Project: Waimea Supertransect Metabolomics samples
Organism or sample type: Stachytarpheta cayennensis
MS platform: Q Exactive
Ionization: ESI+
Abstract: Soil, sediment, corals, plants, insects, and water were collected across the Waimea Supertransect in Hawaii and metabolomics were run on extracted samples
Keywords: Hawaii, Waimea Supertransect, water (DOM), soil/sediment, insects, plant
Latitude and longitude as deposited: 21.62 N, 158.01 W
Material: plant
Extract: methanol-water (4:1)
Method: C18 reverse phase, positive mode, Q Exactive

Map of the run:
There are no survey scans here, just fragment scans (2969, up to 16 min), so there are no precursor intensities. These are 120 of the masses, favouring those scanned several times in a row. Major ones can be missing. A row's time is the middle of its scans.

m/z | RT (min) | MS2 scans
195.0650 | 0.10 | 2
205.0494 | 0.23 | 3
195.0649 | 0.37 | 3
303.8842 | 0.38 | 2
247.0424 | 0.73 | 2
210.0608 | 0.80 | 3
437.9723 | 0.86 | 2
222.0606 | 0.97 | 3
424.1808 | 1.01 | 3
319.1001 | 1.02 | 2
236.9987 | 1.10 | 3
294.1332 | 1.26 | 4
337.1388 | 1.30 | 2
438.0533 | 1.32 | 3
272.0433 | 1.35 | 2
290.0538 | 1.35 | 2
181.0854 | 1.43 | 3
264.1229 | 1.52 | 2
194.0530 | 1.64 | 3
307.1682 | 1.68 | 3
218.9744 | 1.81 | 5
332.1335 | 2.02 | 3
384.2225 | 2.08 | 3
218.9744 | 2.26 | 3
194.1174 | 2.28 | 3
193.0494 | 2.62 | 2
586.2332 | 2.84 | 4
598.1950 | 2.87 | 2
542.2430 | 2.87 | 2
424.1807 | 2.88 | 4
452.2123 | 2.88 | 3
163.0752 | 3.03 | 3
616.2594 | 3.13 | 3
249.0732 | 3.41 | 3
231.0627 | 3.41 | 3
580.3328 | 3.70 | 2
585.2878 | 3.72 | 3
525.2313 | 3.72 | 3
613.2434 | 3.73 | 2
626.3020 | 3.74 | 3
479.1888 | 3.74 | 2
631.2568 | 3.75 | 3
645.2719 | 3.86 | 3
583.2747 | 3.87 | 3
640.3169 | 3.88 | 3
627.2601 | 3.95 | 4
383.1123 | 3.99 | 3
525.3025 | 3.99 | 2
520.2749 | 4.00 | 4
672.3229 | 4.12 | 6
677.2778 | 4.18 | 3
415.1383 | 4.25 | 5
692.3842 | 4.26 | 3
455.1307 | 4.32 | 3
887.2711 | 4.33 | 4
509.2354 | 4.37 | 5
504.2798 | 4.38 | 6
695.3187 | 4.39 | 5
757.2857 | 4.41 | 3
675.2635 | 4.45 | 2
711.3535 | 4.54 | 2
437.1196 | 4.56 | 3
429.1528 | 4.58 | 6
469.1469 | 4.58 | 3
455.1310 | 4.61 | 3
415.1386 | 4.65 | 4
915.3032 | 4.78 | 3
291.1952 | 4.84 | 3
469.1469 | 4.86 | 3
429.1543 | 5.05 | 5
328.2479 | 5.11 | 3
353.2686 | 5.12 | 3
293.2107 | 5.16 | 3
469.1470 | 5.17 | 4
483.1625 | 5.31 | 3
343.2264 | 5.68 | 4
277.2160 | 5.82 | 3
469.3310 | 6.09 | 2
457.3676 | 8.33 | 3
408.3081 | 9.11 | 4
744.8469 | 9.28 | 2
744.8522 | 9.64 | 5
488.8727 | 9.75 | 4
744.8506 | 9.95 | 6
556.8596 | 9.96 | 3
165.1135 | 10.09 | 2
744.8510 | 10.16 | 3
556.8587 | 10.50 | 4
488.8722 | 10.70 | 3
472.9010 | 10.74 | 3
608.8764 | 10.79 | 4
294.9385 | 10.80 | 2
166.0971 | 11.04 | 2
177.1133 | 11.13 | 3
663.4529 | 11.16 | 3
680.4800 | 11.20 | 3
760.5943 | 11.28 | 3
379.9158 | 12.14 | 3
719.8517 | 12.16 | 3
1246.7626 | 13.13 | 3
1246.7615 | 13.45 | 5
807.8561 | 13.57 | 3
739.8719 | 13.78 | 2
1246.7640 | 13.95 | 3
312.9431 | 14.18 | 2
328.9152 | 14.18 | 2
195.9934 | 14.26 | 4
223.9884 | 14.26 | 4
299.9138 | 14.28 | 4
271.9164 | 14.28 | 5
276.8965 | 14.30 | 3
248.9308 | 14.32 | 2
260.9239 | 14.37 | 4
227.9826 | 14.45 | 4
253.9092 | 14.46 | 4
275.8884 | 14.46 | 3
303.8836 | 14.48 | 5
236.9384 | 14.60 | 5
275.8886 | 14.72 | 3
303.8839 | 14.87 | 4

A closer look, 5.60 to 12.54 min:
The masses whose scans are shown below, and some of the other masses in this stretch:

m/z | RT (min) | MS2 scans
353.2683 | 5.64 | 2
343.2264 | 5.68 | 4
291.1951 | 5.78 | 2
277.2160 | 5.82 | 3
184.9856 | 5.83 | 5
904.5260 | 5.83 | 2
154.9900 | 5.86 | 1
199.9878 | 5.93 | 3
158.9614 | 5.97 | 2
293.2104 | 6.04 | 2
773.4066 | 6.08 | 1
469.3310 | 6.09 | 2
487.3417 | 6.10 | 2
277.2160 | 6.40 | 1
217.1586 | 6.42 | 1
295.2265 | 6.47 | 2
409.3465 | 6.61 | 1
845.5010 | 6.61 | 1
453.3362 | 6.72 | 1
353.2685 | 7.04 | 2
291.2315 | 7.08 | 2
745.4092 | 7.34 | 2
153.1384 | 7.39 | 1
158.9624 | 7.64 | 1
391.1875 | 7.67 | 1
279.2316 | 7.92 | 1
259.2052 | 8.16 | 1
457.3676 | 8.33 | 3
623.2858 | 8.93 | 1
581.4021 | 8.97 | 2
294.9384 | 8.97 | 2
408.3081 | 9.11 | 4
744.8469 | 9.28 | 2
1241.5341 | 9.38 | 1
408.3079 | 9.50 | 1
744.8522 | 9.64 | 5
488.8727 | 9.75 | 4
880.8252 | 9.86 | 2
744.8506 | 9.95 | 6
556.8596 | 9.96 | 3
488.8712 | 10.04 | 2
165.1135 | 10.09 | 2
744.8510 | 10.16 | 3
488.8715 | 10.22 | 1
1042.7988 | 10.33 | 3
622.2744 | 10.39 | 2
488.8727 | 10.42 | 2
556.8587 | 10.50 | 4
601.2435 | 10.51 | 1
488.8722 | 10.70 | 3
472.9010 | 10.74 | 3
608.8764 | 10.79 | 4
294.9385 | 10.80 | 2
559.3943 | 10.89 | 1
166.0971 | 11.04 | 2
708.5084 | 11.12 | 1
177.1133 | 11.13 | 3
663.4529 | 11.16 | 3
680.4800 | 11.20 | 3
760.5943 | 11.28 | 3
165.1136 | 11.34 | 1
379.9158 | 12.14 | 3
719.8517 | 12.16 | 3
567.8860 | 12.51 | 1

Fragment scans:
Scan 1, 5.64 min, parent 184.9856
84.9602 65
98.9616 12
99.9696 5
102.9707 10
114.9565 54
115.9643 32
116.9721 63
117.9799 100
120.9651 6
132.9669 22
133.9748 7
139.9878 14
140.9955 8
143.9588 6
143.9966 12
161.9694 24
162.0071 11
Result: Likely inorganic or metal-containing ion.

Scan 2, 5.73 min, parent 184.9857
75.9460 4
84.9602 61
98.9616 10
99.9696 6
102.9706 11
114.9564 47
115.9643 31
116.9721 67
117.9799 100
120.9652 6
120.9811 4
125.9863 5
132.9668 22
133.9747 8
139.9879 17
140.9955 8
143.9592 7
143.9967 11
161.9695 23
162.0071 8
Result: Likely inorganic or metal-containing ion.

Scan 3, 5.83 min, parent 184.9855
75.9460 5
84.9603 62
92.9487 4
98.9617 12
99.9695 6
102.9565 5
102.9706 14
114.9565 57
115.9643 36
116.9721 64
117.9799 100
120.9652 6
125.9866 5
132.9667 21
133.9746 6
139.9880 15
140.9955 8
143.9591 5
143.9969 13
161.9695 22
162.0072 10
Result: Likely inorganic or metal-containing ion.

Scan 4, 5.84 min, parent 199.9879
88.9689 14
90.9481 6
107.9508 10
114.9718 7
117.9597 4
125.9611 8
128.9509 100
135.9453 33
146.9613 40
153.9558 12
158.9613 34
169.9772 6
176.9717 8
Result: Likely inorganic or metal-containing ion.

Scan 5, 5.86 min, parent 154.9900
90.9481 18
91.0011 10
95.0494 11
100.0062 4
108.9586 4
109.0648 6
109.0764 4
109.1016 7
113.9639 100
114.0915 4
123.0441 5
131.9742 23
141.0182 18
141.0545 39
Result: Likely iron adduct ion: FeC4H7N2O+.

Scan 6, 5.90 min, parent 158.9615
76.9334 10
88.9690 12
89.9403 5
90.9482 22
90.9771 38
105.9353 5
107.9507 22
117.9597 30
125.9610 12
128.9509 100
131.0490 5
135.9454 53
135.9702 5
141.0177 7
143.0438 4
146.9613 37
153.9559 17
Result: Likely salt cluster ion.

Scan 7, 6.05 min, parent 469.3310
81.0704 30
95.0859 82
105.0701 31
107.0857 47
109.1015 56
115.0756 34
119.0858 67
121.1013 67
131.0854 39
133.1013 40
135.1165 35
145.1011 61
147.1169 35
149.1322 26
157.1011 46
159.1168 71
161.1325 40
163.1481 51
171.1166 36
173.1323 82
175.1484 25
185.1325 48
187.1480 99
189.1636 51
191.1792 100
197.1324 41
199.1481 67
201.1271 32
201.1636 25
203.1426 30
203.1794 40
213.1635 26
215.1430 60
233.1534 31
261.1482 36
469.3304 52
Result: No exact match. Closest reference: Machaerogenin, CC1(CO)CC2C3=CCC4C5(C)CCC(O)C(C)(C)C5CCC4(C)C3(C)CCC23CC1OC3=O ([M+H]+ 471.3469), shifted by -2.0157 (-H2). That gives C30H44O4 ([M+H]+). Probably two fewer hydrogens (one more ring or double bond); the site is not known. The scaffold is a hypothesis.
Peak assignments:
469.3304 = C30H45O4+ (precursor)
215.1430 = C15H19O+
203.1794 = C15H23+
203.1426 = C14H19O+
201.1636 = C15H21+
199.1481 = C15H19+
197.1324 = C15H17+
191.1792 = C14H23+
189.1636 = C14H21+
187.1480 = C14H19+
185.1325 = C14H17+
175.1484 = C13H19+
173.1323 = C13H17+
171.1166 = C13H15+
163.1481 = C12H19+
161.1325 = C12H17+
159.1168 = C12H15+
157.1011 = C12H13+
149.1322 = C11H17+
147.1169 = C11H15+
145.1011 = C11H13+
135.1165 = C10H15+
133.1013 = C10H13+
131.0854 = C10H11+
121.1013 = C9H13+
119.0858 = C9H11+
109.1015 = C8H13+
107.0857 = C8H11+
105.0701 = C8H9+
95.0859 = C7H11+

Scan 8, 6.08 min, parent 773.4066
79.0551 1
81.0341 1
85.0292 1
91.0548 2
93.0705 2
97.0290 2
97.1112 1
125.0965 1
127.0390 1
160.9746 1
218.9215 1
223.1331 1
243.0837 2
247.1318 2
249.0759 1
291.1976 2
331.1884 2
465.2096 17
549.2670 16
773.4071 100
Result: Ion formula probably C40H62NaO13+.
Peak assignments:
773.4071 = C40H62NaO13+ (precursor)
549.2670 = C27H42NaO10+
465.2096 = C22H34NaO9+
331.1884 = C18H28NaO4+
249.0759 = C13H13O5+
243.0837 = C9H16NaO6+
223.1331 = C13H19O3+
127.0390 = C6H7O3+
125.0965 = C8H13O+
97.0290 = C5H5O2+
93.0705 = C7H9+
91.0548 = C7H7+
85.0292 = C4H5O2+
81.0341 = C5H5O+
79.0551 = C6H7+

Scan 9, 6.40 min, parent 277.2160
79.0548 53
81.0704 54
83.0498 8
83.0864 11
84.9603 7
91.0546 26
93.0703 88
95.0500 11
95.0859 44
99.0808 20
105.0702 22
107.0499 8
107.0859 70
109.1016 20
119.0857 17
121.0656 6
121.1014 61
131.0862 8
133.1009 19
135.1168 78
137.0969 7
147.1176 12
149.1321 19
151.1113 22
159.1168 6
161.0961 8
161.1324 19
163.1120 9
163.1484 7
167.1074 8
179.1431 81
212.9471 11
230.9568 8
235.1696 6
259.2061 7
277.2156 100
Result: Ion formula C18H29O2+; adduct and structure open.
Peak assignments:
277.2156 = C18H29O2+ (precursor)
259.2061 = C18H27O+ loss of H2O
235.1696 = C15H23O2+ loss of C3H6
179.1431 = C12H19O+ loss of C6H10O
167.1074 = C10H15O2+
163.1484 = C12H19+
163.1120 = C11H15O+
161.1324 = C12H17+
161.0961 = C11H13O+
159.1168 = C12H15+
151.1113 = C10H15O+
149.1321 = C11H17+
147.1176 = C11H15+
137.0969 = C9H13O+
135.1168 = C10H15+
133.1009 = C10H13+
131.0862 = C10H11+
121.1014 = C9H13+
121.0656 = C8H9O+
119.0857 = C9H11+
109.1016 = C8H13+
107.0859 = C8H11+
107.0499 = C7H7O+
105.0702 = C8H9+
99.0808 = C6H11O+
95.0859 = C7H11+
95.0500 = C6H7O+
93.0703 = C7H9+
91.0546 = C7H7+
83.0864 = C6H11+
83.0498 = C5H7O+
81.0704 = C6H9+
79.0548 = C6H7+

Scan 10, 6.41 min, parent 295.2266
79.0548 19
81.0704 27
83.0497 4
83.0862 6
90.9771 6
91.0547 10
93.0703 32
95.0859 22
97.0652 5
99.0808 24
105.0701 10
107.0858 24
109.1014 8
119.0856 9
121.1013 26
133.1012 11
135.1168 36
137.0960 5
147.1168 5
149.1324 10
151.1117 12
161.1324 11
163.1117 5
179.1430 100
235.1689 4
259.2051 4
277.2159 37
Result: C18H30O3, seen as [M+H]+: FA 18:3;O.
Peak assignments:
277.2159 = C18H29O2+ loss of H2O
235.1689 = C15H23O2+ loss of C3H8O
179.1430 = C12H19O+
163.1117 = C11H15O+
161.1324 = C12H17+
151.1117 = C10H15O+
149.1324 = C11H17+
147.1168 = C11H15+
137.0960 = C9H13O+
135.1168 = C10H15+
133.1012 = C10H13+
121.1013 = C9H13+
119.0856 = C9H11+
109.1014 = C8H13+
107.0858 = C8H11+
105.0701 = C8H9+
99.0808 = C6H11O+
97.0652 = C6H9O+
95.0859 = C7H11+
93.0703 = C7H9+
91.0547 = C7H7+
83.0862 = C6H11+
83.0497 = C5H7O+
81.0704 = C6H9+
79.0548 = C6H7+

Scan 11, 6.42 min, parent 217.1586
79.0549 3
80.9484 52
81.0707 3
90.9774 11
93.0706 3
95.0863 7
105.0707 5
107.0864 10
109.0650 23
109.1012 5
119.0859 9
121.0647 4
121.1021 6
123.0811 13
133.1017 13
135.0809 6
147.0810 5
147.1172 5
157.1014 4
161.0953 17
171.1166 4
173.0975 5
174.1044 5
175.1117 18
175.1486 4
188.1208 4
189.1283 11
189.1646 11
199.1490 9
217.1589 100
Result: Ion formula C15H21O+; adduct and structure open.
Peak assignments:
217.1589 = C15H21O+ (precursor)
199.1490 = C15H19+ loss of H2O
189.1646 = C14H21+ loss of CO
189.1283 = C13H17O+ loss of C2H4
175.1486 = C13H19+ loss of C2H2O
175.1117 = C12H15O+ loss of C3H6
171.1166 = C13H15+ loss of C2H6O
161.0953 = C11H13O+ loss of C4H8
157.1014 = C12H13+ loss of C3H8O
147.1172 = C11H15+ loss of C4H6O
147.0810 = C10H11O+ loss of C5H10
135.0809 = C9H11O+ loss of C6H10
133.1017 = C10H13+ loss of C5H8O
123.0811 = C8H11O+ loss of C7H10
121.1021 = C9H13+ loss of C6H8O
121.0647 = C8H9O+ loss of C7H12
119.0859 = C9H11+ loss of C6H10O
109.1012 = C8H13+
109.0650 = C7H9O+
107.0864 = C8H11+
105.0707 = C8H9+
95.0863 = C7H11+
93.0706 = C7H9+
81.0707 = C6H9+
79.0549 = C6H7+

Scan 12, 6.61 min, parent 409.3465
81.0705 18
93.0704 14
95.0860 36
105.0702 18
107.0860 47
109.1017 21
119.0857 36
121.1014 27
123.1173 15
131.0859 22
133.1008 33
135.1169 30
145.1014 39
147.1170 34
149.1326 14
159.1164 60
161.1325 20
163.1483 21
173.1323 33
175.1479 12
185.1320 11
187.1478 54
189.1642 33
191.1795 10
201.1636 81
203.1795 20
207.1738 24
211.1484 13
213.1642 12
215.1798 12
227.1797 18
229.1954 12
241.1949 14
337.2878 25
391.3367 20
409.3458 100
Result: Ion formula C29H45O+; adduct and structure open.
Peak assignments:
409.3458 = C29H45O+ (precursor)
391.3367 = C29H43+ loss of H2O
241.1949 = C18H25+
229.1954 = C17H25+
227.1797 = C17H23+
215.1798 = C16H23+
213.1642 = C16H21+
211.1484 = C16H19+
207.1738 = C14H23O+
203.1795 = C15H23+
201.1636 = C15H21+
191.1795 = C14H23+
189.1642 = C14H21+
187.1478 = C14H19+
185.1320 = C14H17+
175.1479 = C13H19+
173.1323 = C13H17+
163.1483 = C12H19+
161.1325 = C12H17+
159.1164 = C12H15+
149.1326 = C11H17+
147.1170 = C11H15+
145.1014 = C11H13+
135.1169 = C10H15+
133.1008 = C10H13+
131.0859 = C10H11+
123.1173 = C9H15+
121.1014 = C9H13+
119.0857 = C9H11+
109.1017 = C8H13+
107.0860 = C8H11+
105.0702 = C8H9+
95.0860 = C7H11+
93.0704 = C7H9+
81.0705 = C6H9+

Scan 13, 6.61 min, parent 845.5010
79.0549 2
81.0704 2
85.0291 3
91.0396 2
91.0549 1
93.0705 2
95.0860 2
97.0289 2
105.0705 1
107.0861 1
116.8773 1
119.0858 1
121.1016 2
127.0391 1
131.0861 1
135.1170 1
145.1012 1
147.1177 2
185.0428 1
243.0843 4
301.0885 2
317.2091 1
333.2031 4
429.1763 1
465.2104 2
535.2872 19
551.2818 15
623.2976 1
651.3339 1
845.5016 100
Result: Likely formula C45H74O13 ([M+Na]+, ion C45H74NaO13+).
Peak assignments:
845.5016 = C45H74NaO13+ (precursor)
651.3339 = C32H52NaO12+
551.2818 = C27H44NaO10+
535.2872 = C27H44NaO9+
465.2104 = C22H34NaO9+
429.1763 = C20H29O10+
333.2031 = C18H30NaO4+
317.2091 = C18H30NaO3+
243.0843 = C9H16NaO6+
185.0428 = C6H10NaO5+
147.1177 = C11H15+
145.1012 = C11H13+
135.1170 = C10H15+
131.0861 = C10H11+
127.0391 = C6H7O3+
121.1016 = C9H13+
119.0858 = C9H11+
107.0861 = C8H11+
105.0705 = C8H9+
97.0289 = C5H5O2+
95.0860 = C7H11+
93.0705 = C7H9+
91.0549 = C7H7+
91.0396 = C3H7O3+
85.0291 = C4H5O2+
81.0704 = C6H9+
79.0549 = C6H7+

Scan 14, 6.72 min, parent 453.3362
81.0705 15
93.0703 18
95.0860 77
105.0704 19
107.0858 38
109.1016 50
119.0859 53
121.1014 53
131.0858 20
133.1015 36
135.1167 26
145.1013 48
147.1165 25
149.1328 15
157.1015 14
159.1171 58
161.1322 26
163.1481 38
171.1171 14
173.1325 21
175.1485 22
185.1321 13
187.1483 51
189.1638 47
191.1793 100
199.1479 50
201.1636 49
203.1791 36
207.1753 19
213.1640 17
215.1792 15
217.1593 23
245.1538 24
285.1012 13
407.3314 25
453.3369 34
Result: Ion formula C30H45O3+; adduct and structure open.
Peak assignments:
453.3369 = C30H45O3+ (precursor)
407.3314 = C29H43O+ loss of CH2O2
245.1538 = C16H21O2+
217.1593 = C15H21O+
215.1792 = C16H23+
213.1640 = C16H21+
207.1753 = C14H23O+
203.1791 = C15H23+
201.1636 = C15H21+
199.1479 = C15H19+
191.1793 = C14H23+
189.1638 = C14H21+
187.1483 = C14H19+
185.1321 = C14H17+
175.1485 = C13H19+
173.1325 = C13H17+
171.1171 = C13H15+
163.1481 = C12H19+
161.1322 = C12H17+
159.1171 = C12H15+
157.1015 = C12H13+
149.1328 = C11H17+
147.1165 = C11H15+
145.1013 = C11H13+
135.1167 = C10H15+
133.1015 = C10H13+
131.0858 = C10H11+
121.1014 = C9H13+
119.0859 = C9H11+
109.1016 = C8H13+
107.0858 = C8H11+
105.0704 = C8H9+
95.0860 = C7H11+
93.0703 = C7H9+
81.0705 = C6H9+

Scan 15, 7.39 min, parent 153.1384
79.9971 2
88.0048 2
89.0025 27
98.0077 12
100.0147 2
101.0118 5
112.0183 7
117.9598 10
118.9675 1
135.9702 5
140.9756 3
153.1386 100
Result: Ion formula C9H17N2+; adduct and structure open. Another ion of the same compound would help confirm this.

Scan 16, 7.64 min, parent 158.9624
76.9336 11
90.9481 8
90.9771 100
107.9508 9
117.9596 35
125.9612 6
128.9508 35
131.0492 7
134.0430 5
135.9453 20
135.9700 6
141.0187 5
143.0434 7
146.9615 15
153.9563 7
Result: Likely salt cluster ion.

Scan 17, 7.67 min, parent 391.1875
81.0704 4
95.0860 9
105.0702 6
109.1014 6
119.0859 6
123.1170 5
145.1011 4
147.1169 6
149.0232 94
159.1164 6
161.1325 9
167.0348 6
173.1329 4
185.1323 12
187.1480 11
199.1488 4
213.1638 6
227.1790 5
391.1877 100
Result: Likely formula C23H28O4 ([M+Na]+, ion C23H28NaO4+). Another ion of the same compound would help confirm this.
Peak assignments:
391.1877 = C23H28NaO4+ (precursor)
227.1790 = C17H23+
213.1638 = C16H21+
199.1488 = C15H19+
187.1480 = C14H19+
185.1323 = C14H17+
173.1329 = C13H17+
167.0348 = C8H7O4+
161.1325 = C12H17+
159.1164 = C12H15+
149.0232 = C8H5O3+
147.1169 = C11H15+
145.1011 = C11H13+
123.1170 = C9H15+
119.0859 = C9H11+
109.1014 = C8H13+
105.0702 = C8H9+
95.0860 = C7H11+
81.0704 = C6H9+

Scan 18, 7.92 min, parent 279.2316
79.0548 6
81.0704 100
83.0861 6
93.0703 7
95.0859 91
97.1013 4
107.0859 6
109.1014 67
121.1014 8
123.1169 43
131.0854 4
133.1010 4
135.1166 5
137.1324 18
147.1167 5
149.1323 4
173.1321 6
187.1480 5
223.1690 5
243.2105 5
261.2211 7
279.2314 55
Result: [M+H]+ of FA 18:3, C18H30O2; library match, given at the level the spectrum supports.
Peak assignments:
279.2314 = C18H31O2+ (precursor)
261.2211 = C18H29O+ loss of H2O
243.2105 = C18H27+ loss of 2 H2O
223.1690 = C14H23O2+ loss of C4H8
149.1323 = C11H17+
147.1167 = C11H15+
137.1324 = C10H17+
135.1166 = C10H15+
133.1010 = C10H13+
131.0854 = C10H11+
123.1169 = C9H15+
121.1014 = C9H13+
109.1014 = C8H13+
107.0859 = C8H11+
97.1013 = C7H13+
95.0859 = C7H11+
93.0703 = C7H9+
83.0861 = C6H11+
81.0704 = C6H9+
79.0548 = C6H7+

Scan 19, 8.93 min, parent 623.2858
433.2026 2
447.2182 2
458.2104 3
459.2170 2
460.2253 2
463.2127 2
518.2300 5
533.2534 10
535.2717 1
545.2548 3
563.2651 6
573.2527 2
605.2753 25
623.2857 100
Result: Likely formula C36H38N4O6 ([M+H]+, ion C36H39N4O6+).
Peak assignments:
623.2857 = C36H39N4O6+ (precursor)
605.2753 = C36H37N4O5+ loss of H2O
563.2651 = C34H35N4O4+ loss of C2H4O2
545.2548 = C34H33N4O3+ loss of C2H6O3
535.2717 = C33H35N4O3+ loss of C3H4O3
533.2534 = C30H35N3O6+•
518.2300 = C29H32N3O6+

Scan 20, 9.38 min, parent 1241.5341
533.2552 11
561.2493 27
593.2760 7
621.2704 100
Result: Ion formula probably C72H73N8O12+. Some main peaks are unassigned, so the spectrum may be mixed.

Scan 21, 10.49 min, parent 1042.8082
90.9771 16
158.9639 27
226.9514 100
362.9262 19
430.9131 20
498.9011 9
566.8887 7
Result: Likely salt cluster ion: C15H11O26F6Na14+.

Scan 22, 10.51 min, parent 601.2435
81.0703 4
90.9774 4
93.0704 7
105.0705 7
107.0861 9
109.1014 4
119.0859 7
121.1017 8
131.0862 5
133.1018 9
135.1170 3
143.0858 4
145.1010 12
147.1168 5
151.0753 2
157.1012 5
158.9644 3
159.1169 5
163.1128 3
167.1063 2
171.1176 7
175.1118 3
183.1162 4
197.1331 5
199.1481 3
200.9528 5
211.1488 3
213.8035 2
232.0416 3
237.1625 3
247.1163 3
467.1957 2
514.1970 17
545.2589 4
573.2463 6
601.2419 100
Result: Fragments with one fitting formula: 159.1169 C12H15+, 157.1012 C12H13+, 147.1168 C11H15+, 145.1010 C11H13+, 143.0858 C11H11+, 135.1170 C10H15+, 133.1018 C10H13+, 131.0862 C10H11+, 121.1017 C9H13+, 119.0859 C9H11+, 109.1014 C8H13+, 107.0861 C8H11+, 105.0705 C8H9+, 93.0704 C7H9+, 81.0703 C6H9+.

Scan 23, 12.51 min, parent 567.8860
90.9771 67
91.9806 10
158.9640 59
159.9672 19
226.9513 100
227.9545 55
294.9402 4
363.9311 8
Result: Likely inorganic or metal-containing ion.

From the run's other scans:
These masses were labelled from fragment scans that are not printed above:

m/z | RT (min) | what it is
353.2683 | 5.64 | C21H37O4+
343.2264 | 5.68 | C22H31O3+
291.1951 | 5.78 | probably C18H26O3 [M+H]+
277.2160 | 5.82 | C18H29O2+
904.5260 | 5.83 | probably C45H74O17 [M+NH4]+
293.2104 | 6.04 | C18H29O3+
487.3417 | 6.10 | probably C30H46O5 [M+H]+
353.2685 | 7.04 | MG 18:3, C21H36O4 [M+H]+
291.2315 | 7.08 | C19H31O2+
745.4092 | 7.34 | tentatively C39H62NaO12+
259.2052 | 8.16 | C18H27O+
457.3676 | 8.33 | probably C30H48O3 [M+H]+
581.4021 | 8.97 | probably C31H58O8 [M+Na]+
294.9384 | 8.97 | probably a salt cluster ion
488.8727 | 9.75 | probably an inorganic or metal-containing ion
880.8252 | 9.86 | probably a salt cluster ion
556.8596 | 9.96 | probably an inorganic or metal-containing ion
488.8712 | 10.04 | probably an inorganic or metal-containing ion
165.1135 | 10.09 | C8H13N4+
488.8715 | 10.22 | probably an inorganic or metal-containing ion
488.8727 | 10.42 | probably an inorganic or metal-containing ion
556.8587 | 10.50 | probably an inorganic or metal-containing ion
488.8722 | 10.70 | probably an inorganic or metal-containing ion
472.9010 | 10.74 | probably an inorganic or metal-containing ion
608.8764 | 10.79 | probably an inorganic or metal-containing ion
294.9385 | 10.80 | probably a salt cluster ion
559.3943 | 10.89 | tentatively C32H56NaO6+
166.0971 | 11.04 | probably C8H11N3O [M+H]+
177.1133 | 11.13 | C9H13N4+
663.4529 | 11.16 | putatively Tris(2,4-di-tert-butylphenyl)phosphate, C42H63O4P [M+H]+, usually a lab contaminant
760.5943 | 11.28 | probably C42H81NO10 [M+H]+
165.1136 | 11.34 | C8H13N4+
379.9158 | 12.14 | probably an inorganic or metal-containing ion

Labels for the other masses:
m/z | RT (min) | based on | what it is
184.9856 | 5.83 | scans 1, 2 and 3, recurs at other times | probably an inorganic or metal-containing ion (perhaps background, or a peak's tail)
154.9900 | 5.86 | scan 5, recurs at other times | probably an iron adduct ion (perhaps background, or a peak's tail)
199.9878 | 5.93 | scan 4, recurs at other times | probably an inorganic or metal-containing ion (perhaps background, or a peak's tail)
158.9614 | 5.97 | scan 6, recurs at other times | probably a salt cluster ion (perhaps background, or a peak's tail)
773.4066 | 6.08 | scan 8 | tentatively C40H62NaO13+
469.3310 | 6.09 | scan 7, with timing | probably [M+H-H2O]+ of the molecule that gives 487.3417 (C30H46O5)
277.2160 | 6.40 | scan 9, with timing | probably [M+H-H2O]+ of the molecule that gives 295.2265 (putatively FA 18:3;O)
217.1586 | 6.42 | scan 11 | C15H21O+
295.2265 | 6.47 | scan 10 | putatively FA 18:3;O, C18H30O3 [M+H]+
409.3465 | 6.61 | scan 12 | C29H45O+
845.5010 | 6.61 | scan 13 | probably C45H74O13 [M+Na]+
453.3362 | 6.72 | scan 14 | C30H45O3+
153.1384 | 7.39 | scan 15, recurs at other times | probably C9H17N2+ (perhaps background, or a peak's tail)
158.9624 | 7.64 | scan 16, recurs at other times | probably a salt cluster ion (perhaps background, or a peak's tail)
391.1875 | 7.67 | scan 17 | probably C23H28O4 [M+Na]+
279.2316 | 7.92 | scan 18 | putatively FA 18:3, C18H30O2 [M+H]+
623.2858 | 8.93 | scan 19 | probably C36H38N4O6 [M+H]+
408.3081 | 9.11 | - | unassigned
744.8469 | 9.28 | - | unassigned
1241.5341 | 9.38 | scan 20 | tentatively C72H73N8O12+ (the spectrum may be mixed)
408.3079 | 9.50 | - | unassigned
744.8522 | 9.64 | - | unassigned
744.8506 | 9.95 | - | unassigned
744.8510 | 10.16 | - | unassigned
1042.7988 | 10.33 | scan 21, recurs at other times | probably a salt cluster ion (perhaps background, or a peak's tail)
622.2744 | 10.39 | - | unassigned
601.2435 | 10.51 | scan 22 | unassigned
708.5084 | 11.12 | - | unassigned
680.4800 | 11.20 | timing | probably [M+NH4]+ of the molecule that gives 663.4529 (putatively Tris(2,4-di-tert-butylphenyl)phosphate), usually a lab contaminant
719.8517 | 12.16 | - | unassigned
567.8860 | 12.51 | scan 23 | probably an inorganic or metal-containing ion

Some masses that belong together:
- At 6.10 min, 2 masses probably come from one molecule, C30H46O5: 487.3417 [M+H]+ and 469.3310 [M+H-H2O]+.
- At 6.47 min, 2 masses probably come from one molecule, putatively FA 18:3;O (C18H30O3): 295.2265 [M+H]+ and 277.2160 [M+H-H2O]+.
- At 11.16 min, 2 masses probably come from one molecule, putatively Tris(2,4-di-tert-butylphenyl)phosphate (C42H63O4P), usually a lab contaminant: 663.4529 [M+H]+ and 680.4800 [M+NH4]+.